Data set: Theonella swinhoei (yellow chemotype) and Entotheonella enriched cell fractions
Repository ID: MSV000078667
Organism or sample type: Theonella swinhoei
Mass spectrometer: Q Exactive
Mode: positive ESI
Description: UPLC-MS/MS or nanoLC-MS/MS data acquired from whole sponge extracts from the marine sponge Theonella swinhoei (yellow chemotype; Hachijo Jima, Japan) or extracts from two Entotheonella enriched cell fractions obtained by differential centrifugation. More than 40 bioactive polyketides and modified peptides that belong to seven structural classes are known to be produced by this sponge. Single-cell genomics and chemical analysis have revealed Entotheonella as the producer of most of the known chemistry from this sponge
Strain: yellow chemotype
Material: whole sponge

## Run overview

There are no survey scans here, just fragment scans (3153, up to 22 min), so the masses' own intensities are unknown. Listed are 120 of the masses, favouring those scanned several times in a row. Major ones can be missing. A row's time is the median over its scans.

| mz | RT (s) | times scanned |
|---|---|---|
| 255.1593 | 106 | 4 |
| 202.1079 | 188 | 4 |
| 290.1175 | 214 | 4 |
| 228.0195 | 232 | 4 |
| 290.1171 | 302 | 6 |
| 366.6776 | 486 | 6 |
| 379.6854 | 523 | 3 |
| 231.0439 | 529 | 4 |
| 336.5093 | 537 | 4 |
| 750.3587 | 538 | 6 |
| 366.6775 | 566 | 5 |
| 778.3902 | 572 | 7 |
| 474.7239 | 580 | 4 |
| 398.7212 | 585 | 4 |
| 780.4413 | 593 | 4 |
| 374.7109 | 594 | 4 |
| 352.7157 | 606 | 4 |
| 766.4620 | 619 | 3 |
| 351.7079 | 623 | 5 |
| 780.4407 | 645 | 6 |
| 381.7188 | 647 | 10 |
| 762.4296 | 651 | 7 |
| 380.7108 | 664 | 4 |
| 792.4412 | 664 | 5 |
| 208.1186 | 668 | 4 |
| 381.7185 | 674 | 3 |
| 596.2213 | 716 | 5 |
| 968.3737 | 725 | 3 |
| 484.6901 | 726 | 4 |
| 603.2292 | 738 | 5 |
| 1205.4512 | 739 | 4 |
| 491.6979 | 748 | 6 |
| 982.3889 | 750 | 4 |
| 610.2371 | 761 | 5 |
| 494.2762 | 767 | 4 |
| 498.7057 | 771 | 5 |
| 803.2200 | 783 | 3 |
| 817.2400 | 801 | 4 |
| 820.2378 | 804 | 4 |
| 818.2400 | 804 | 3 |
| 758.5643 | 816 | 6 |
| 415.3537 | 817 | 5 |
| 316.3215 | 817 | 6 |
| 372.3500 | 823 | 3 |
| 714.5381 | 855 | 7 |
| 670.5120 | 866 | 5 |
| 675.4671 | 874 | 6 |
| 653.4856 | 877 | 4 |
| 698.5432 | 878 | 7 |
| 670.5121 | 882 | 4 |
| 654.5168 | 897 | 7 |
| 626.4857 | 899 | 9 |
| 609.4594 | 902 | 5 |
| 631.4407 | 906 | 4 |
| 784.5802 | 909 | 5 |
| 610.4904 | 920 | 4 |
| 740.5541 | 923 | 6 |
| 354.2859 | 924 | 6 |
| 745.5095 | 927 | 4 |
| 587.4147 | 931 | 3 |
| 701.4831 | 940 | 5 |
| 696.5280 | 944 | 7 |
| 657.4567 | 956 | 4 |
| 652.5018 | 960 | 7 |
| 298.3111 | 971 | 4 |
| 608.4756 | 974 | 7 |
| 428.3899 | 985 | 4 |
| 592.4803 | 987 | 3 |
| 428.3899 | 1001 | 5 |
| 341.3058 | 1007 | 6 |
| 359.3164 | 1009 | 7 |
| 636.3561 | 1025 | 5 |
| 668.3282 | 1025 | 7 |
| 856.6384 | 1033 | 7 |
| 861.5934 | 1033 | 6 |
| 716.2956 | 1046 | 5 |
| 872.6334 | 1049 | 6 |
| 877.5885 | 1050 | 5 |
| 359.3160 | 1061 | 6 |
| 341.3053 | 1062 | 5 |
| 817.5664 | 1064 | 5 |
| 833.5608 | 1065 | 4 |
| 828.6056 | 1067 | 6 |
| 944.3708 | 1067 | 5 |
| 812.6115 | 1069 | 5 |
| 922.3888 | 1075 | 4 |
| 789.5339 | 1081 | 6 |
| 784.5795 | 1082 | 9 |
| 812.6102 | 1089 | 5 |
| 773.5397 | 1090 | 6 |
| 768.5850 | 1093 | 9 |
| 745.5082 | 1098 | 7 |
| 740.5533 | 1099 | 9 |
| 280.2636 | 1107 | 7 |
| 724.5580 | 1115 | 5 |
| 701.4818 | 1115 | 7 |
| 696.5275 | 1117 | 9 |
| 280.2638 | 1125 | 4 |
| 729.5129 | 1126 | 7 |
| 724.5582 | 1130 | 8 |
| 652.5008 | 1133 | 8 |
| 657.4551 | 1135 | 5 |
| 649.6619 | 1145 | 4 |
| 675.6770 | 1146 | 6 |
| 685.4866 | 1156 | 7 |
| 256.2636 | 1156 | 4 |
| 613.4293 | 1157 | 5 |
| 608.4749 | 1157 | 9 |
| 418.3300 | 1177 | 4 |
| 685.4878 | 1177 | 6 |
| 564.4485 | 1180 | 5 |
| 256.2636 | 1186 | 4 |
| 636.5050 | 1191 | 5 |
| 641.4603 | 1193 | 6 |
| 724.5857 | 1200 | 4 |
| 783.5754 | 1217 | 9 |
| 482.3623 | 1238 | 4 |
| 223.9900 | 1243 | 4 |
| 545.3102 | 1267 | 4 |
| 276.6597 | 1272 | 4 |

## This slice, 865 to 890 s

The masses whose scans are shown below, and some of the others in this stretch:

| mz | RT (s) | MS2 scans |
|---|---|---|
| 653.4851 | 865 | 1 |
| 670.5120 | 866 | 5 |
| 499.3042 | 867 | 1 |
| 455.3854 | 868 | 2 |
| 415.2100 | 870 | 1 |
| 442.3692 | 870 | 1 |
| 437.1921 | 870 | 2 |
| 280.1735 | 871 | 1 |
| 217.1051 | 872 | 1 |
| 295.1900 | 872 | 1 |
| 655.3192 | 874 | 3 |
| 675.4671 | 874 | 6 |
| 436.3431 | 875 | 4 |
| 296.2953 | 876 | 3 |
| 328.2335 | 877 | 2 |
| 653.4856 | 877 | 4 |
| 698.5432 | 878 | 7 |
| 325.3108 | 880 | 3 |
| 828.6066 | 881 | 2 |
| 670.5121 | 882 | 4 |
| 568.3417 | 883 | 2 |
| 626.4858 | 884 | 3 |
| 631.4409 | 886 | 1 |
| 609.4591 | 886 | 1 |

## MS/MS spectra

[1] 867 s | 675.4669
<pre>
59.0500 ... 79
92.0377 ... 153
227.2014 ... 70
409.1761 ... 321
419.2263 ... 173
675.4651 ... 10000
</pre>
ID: Tentative composition C34H68NaO11+. This scan alone may not settle the call.

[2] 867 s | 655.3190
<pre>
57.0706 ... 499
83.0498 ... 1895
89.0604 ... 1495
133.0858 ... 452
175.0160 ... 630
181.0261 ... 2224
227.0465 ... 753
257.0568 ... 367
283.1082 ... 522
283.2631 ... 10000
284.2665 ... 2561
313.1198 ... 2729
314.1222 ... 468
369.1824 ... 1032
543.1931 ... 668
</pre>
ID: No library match. Formula: undetermined. Low-mass fragments fit 89.0604 C4H9O2+, 83.0498 C5H7O+.

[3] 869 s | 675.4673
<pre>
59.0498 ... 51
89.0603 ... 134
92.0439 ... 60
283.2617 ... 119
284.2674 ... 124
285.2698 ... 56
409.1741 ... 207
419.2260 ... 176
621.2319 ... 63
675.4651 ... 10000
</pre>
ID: C34H68NaO11+; most likely C34H68O11 as [M+Na]+. No structure assigned.

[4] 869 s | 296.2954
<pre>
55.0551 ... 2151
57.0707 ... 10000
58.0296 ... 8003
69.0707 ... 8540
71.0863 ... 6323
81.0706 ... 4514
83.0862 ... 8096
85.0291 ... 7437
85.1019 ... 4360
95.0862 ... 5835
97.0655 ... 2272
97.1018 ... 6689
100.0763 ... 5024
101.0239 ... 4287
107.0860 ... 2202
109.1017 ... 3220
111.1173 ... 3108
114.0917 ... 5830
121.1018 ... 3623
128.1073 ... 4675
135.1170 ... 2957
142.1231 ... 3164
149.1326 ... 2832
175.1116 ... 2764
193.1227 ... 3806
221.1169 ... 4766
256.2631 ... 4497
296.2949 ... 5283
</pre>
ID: Tentatively the lipid FA 18:1 amide of methylamine (C19H37NO, [M+H]+). Confidence 0.54.
Annotated peaks: 55.0551 C4H7+ | 57.0707 C4H9+ | 58.0296 C2H4NO+ | 69.0707 C5H9+ | 71.0863 C5H11+ | 81.0706 C6H9+ | 83.0862 C6H11+ | 85.1019 C6H13+ | 95.0862 C7H11+ | 97.0655 C6H9O+ | 97.1018 C7H13+ | 100.0763 C5H10NO+ | 107.0860 C8H11+ | 109.1017 C8H13+ | 111.1173 C8H15+ | 114.0917 C6H12NO+ | 121.1018 C9H13+ | 128.1073 C7H14NO+ | 135.1170 C10H15+ | 142.1231 C8H16NO+ | 149.1326 C11H17+ | 296.2949 C19H38NO+ (precursor)

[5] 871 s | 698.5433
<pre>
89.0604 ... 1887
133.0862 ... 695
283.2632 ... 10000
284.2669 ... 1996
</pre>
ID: C36H76NO11+; most likely C36H72O11 as [M+NH4]+. No structure assigned. Confidence 0.99.
Annotated peaks: 89.0604 C4H9O2+ | 133.0862 C6H13O3+ | 283.2632 C18H35O2+

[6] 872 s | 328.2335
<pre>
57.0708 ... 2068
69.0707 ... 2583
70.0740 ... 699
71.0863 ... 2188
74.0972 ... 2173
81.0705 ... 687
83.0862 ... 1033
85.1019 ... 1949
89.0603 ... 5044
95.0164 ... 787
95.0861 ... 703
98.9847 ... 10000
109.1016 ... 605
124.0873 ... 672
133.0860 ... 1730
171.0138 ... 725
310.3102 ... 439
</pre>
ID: Tentative composition C14H34NO7+. Confidence 0.64.
Annotated peaks: 57.0708 C4H9+ | 69.0707 C5H9+ | 71.0863 C5H11+ | 81.0705 C6H9+ | 83.0862 C6H11+ | 85.1019 C6H13+ | 89.0603 C4H9O2+ | 95.0861 C7H11+ | 109.1016 C8H13+ | 133.0860 C6H13O3+

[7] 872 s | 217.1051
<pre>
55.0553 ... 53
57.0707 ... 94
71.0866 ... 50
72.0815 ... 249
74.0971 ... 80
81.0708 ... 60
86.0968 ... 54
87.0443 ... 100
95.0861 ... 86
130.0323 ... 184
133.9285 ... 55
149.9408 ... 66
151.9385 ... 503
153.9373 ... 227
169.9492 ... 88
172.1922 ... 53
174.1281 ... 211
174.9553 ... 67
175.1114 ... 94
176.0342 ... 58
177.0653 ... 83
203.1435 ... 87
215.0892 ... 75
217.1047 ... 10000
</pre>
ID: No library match. Formula: undetermined. Low-mass fragments fit 86.0968 C5H12N+, 81.0708 C6H9+, 74.0971 C4H12N+, 72.0815 C4H10N+, 57.0707 C4H9+.

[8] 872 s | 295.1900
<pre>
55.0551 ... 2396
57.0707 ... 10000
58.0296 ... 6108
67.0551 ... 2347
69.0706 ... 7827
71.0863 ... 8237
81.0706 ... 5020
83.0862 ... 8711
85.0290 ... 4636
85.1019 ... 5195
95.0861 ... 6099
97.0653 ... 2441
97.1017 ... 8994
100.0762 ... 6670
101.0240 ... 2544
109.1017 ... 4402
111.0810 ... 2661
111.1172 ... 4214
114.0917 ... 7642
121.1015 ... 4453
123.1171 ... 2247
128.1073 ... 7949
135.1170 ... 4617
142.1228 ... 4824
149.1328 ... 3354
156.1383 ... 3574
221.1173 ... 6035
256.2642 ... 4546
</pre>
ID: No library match. Formula: undetermined. Losses from the precursor: C6H10O4 to 149.1328. Low-mass fragments fit 149.1328 C11H17+, 135.1170 C10H15+, 128.1073 C7H14NO+, 123.1171 C9H15+, 121.1015 C9H13+, 114.0917 C6H12NO+, 111.1172 C8H15+, 111.0810 C7H11O+, 109.1017 C8H13+, 101.0240 C4H5O3+, 100.0762 C5H10NO+, 97.1017 C7H13+, 97.0653 C6H9O+, 95.0861 C7H11+, 85.1019 C6H13+, 85.0290 C4H5O2+, 83.0862 C6H11+, 81.0706 C6H9+, 71.0863 C5H11+, 69.0706 C5H9+, 67.0551 C5H7+, 57.0707 C4H9+, 55.0551 C4H7+.

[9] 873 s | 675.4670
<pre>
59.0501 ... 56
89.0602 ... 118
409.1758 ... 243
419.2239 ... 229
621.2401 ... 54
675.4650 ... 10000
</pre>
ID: Tentative composition C34H68NaO11+. This scan alone may not settle the call.

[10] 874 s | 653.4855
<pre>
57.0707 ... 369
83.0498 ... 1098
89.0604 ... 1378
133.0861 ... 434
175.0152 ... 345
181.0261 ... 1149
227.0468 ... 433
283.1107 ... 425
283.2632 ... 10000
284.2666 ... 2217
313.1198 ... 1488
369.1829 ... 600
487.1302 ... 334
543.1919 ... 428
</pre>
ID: Comes out with scan 3, and the two masses fit one molecule, C34H68O11, as [M+Na]+ there and [M+H]+ here. That would make the ion C34H69O11+.
Annotated peaks: 83.0498 C5H7O+ | 89.0604 C4H9O2+ | 133.0861 C6H13O3+ | 283.2632 C18H35O2+
Chance of each structure for C34H68O11 [M+H]+: CCCCCCCCCCCCCCCC(=O)OCCOCCOCCOCCOCCOCCOCCOCCOCCO: 0.44 | none of these: 0.56

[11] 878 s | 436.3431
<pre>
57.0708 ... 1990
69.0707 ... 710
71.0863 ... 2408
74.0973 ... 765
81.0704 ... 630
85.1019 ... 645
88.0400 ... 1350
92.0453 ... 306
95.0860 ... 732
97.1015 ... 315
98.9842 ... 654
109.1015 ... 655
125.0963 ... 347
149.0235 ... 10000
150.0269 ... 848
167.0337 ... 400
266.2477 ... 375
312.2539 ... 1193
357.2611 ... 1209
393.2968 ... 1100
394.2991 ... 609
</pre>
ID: C26H46NO4+; most likely C26H42O4 as [M+NH4]+. No structure assigned. Confidence 0.82.
Annotated peaks: 57.0708 C4H9+ | 69.0707 C5H9+ | 71.0863 C5H11+ | 81.0704 C6H9+ | 85.1019 C6H13+ | 95.0860 C7H11+ | 109.1015 C8H13+ | 149.0235 C8H5O3+ | 312.2539 C18H34NO3+

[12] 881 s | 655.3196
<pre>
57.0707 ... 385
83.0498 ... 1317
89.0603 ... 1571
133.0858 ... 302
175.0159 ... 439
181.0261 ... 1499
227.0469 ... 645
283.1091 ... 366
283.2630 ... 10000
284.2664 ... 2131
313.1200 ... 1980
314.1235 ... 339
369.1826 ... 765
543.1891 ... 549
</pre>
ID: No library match. Candidate ion formulas, none certain: C40H48O6P+ 0.09. Low-mass fragments fit 89.0603 C4H9O2+, 83.0498 C5H7O+. Possible markers: 89.0603 (polyethylene glycol unit).

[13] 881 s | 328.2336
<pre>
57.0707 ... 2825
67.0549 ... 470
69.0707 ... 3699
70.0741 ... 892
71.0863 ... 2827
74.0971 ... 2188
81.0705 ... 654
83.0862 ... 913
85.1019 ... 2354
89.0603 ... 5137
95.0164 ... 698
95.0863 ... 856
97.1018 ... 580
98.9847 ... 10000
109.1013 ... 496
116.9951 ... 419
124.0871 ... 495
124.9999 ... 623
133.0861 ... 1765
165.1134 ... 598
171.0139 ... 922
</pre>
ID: Tentative composition C14H34NO7+. The call may need more than this one scan. Confidence 0.65.
Annotated peaks: 57.0707 C4H9+ | 67.0549 C5H7+ | 69.0707 C5H9+ | 71.0863 C5H11+ | 81.0705 C6H9+ | 83.0862 C6H11+ | 85.1019 C6H13+ | 89.0603 C4H9O2+ | 95.0863 C7H11+ | 97.1018 C7H13+ | 109.1013 C8H13+ | 133.0861 C6H13O3+ | 165.1134 C7H17O4+

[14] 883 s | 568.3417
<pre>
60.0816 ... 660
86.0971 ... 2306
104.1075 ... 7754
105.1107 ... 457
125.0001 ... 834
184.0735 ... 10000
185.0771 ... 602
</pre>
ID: lysophosphatidylcholine; LPC 22:6; C30H50NO7P; [M+H]+.
Annotated peaks: 60.0816 C3H10N+ | 86.0971 C5H12N+ | 104.1075 C5H14NO+ | 125.0001 C2H6O4P+ | 184.0735 C5H15NO4P+

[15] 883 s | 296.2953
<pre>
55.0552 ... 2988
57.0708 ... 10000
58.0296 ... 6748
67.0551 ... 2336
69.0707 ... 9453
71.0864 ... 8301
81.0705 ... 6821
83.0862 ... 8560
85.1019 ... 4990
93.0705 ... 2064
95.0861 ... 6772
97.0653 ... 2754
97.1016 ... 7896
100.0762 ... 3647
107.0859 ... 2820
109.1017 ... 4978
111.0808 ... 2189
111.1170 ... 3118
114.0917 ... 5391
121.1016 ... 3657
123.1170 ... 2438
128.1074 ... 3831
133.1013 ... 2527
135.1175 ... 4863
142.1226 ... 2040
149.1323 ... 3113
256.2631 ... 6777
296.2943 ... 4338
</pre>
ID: Tentatively the lipid FA 18:1 amide of methylamine (C19H37NO, [M+H]+). Confidence 0.55.
Annotated peaks: 55.0552 C4H7+ | 57.0708 C4H9+ | 58.0296 C2H4NO+ | 67.0551 C5H7+ | 69.0707 C5H9+ | 71.0864 C5H11+ | 81.0705 C6H9+ | 83.0862 C6H11+ | 85.1019 C6H13+ | 93.0705 C7H9+ | 95.0861 C7H11+ | 97.0653 C6H9O+ | 97.1016 C7H13+ | 100.0762 C5H10NO+ | 107.0859 C8H11+ | 109.1017 C8H13+ | 111.0808 C7H11O+ | 111.1170 C8H15+ | 114.0917 C6H12NO+ | 121.1016 C9H13+ | 123.1170 C9H15+ | 128.1074 C7H14NO+ | 133.1013 C10H13+ | 135.1175 C10H15+ | 142.1226 C8H16NO+ | 149.1323 C11H17+ | 296.2943 C19H38NO+ (precursor)

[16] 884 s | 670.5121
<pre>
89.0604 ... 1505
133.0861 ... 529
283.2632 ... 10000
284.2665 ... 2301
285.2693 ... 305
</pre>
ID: [M+NH4]+ of C34H68O11; probably CCCCCCCCCCCCCCCC(=O)OCCOCCOCCOCCOCCOCCOCCOCCOCCO or a near isomer. Confidence 0.71. Class: Fatty Acyls.
Annotated peaks: 89.0604 C4H9O2+ | 133.0861 C6H13O3+ | 283.2632 C18H35O2+

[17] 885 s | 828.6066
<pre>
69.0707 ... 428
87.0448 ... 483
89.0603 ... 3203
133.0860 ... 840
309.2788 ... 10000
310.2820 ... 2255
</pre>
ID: [M+NH4]+ of C42H82O14; a weak lead is CCCCCCCCC=CCCCCCCCC(=O)OCCOCCOCCOCCOCCOCCOCCOCCOCCOCCOCCOCCO or something close to it. Confidence 0.68.
Annotated peaks: 69.0707 C5H9+ | 87.0448 C4H7O2+ | 89.0603 C4H9O2+ | 133.0860 C6H13O3+ | 309.2788 C20H37O2+

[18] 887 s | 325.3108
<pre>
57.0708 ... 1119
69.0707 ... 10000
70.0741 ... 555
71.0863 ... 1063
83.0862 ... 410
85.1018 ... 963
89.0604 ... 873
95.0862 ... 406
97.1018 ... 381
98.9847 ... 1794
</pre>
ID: Composition C21H41O2+; not identified further. Confidence 0.99.
Annotated peaks: 57.0708 C4H9+ | 69.0707 C5H9+ | 71.0863 C5H11+ | 83.0862 C6H11+ | 85.1018 C6H13+ | 95.0862 C7H11+

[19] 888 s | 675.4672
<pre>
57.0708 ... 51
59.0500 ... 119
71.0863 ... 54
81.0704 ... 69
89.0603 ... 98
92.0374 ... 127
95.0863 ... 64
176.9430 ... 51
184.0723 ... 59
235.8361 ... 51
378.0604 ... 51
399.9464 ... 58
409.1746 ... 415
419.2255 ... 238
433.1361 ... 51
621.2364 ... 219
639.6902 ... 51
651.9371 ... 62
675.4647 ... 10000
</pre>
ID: Composition C34H68NaO11+; not identified further. This ion alone may not settle the call.

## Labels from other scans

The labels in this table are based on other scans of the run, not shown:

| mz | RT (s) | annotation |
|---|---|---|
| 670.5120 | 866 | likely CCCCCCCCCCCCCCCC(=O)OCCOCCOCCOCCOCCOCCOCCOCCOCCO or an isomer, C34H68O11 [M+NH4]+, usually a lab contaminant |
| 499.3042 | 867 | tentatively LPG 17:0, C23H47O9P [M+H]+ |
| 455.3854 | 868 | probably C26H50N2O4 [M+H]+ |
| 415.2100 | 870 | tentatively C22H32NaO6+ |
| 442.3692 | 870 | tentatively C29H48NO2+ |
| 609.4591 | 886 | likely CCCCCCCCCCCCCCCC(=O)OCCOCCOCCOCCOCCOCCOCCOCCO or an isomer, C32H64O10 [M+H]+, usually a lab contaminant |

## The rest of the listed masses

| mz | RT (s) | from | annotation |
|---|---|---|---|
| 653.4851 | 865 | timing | probably [M+H]+ of the molecule that gives 670.5120 (C34H68O11), usually a lab contaminant |
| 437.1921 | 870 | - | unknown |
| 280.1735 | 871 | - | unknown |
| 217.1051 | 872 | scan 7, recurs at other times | unknown (perhaps background, or a peak's tail) |
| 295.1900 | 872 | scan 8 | unknown |
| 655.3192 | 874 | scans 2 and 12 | unknown |
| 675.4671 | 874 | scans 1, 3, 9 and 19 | probably C34H68O11 [M+Na]+, in a PEG-type series, so probably a contaminant |
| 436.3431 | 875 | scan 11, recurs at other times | probably C26H42O4 [M+NH4]+ (perhaps background, or a peak's tail) |
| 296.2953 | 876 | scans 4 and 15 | tentatively FA 18:1 amide of methylamine, C19H37NO [M+H]+ |
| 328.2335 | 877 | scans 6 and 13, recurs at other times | tentatively C14H34NO7+ (perhaps background, or a peak's tail) |
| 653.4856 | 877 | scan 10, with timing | probably [M+H]+ of the molecule that gives 670.5121 (C34H68O11), usually a lab contaminant |
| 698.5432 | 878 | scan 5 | probably C36H72O11 [M+NH4]+, in a PEG-type series, so probably a contaminant |
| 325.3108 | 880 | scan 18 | C21H41O2+ |
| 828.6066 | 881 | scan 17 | tentatively CCCCCCCCC=CCCCCCCCC(=O)OCCOCCOCCOCCOCCOCCOCCOCCOCCOCCOCCOCCO or an isomer, C42H82O14 [M+NH4]+, usually a lab contaminant |
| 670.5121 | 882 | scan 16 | likely CCCCCCCCCCCCCCCC(=O)OCCOCCOCCOCCOCCOCCOCCOCCOCCO or an isomer, C34H68O11 [M+NH4]+, usually a lab contaminant |
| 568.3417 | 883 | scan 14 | LPC 22:6, C30H50NO7P [M+H]+ |
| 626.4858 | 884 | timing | probably [M+NH4]+ of the molecule that gives 609.4591 (C32H64O10), usually a lab contaminant |
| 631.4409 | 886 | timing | probably [M+Na]+ of the molecule that gives 609.4591 (C32H64O10), usually a lab contaminant |

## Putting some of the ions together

- At 866 s, 2 masses probably come from one molecule, likely CCCCCCCCCCCCCCCC(=O)OCCOCCOCCOCCOCCOCCOCCOCCOCCO or an isomer (C34H68O11), usually a lab contaminant: 670.5120 [M+NH4]+ and 653.4851 [M+H]+.
- At 882 s, 2 masses probably come from one molecule, likely CCCCCCCCCCCCCCCC(=O)OCCOCCOCCOCCOCCOCCOCCOCCOCCO or an isomer (C34H68O11), usually a lab contaminant: 670.5121 [M+NH4]+ and 653.4856 [M+H]+.
- At 886 s, 3 masses probably come from one molecule, likely CCCCCCCCCCCCCCCC(=O)OCCOCCOCCOCCOCCOCCOCCOCCO or an isomer (C32H64O10), usually a lab contaminant: 609.4591 [M+H]+, 631.4409 [M+Na]+ and 626.4858 [M+NH4]+.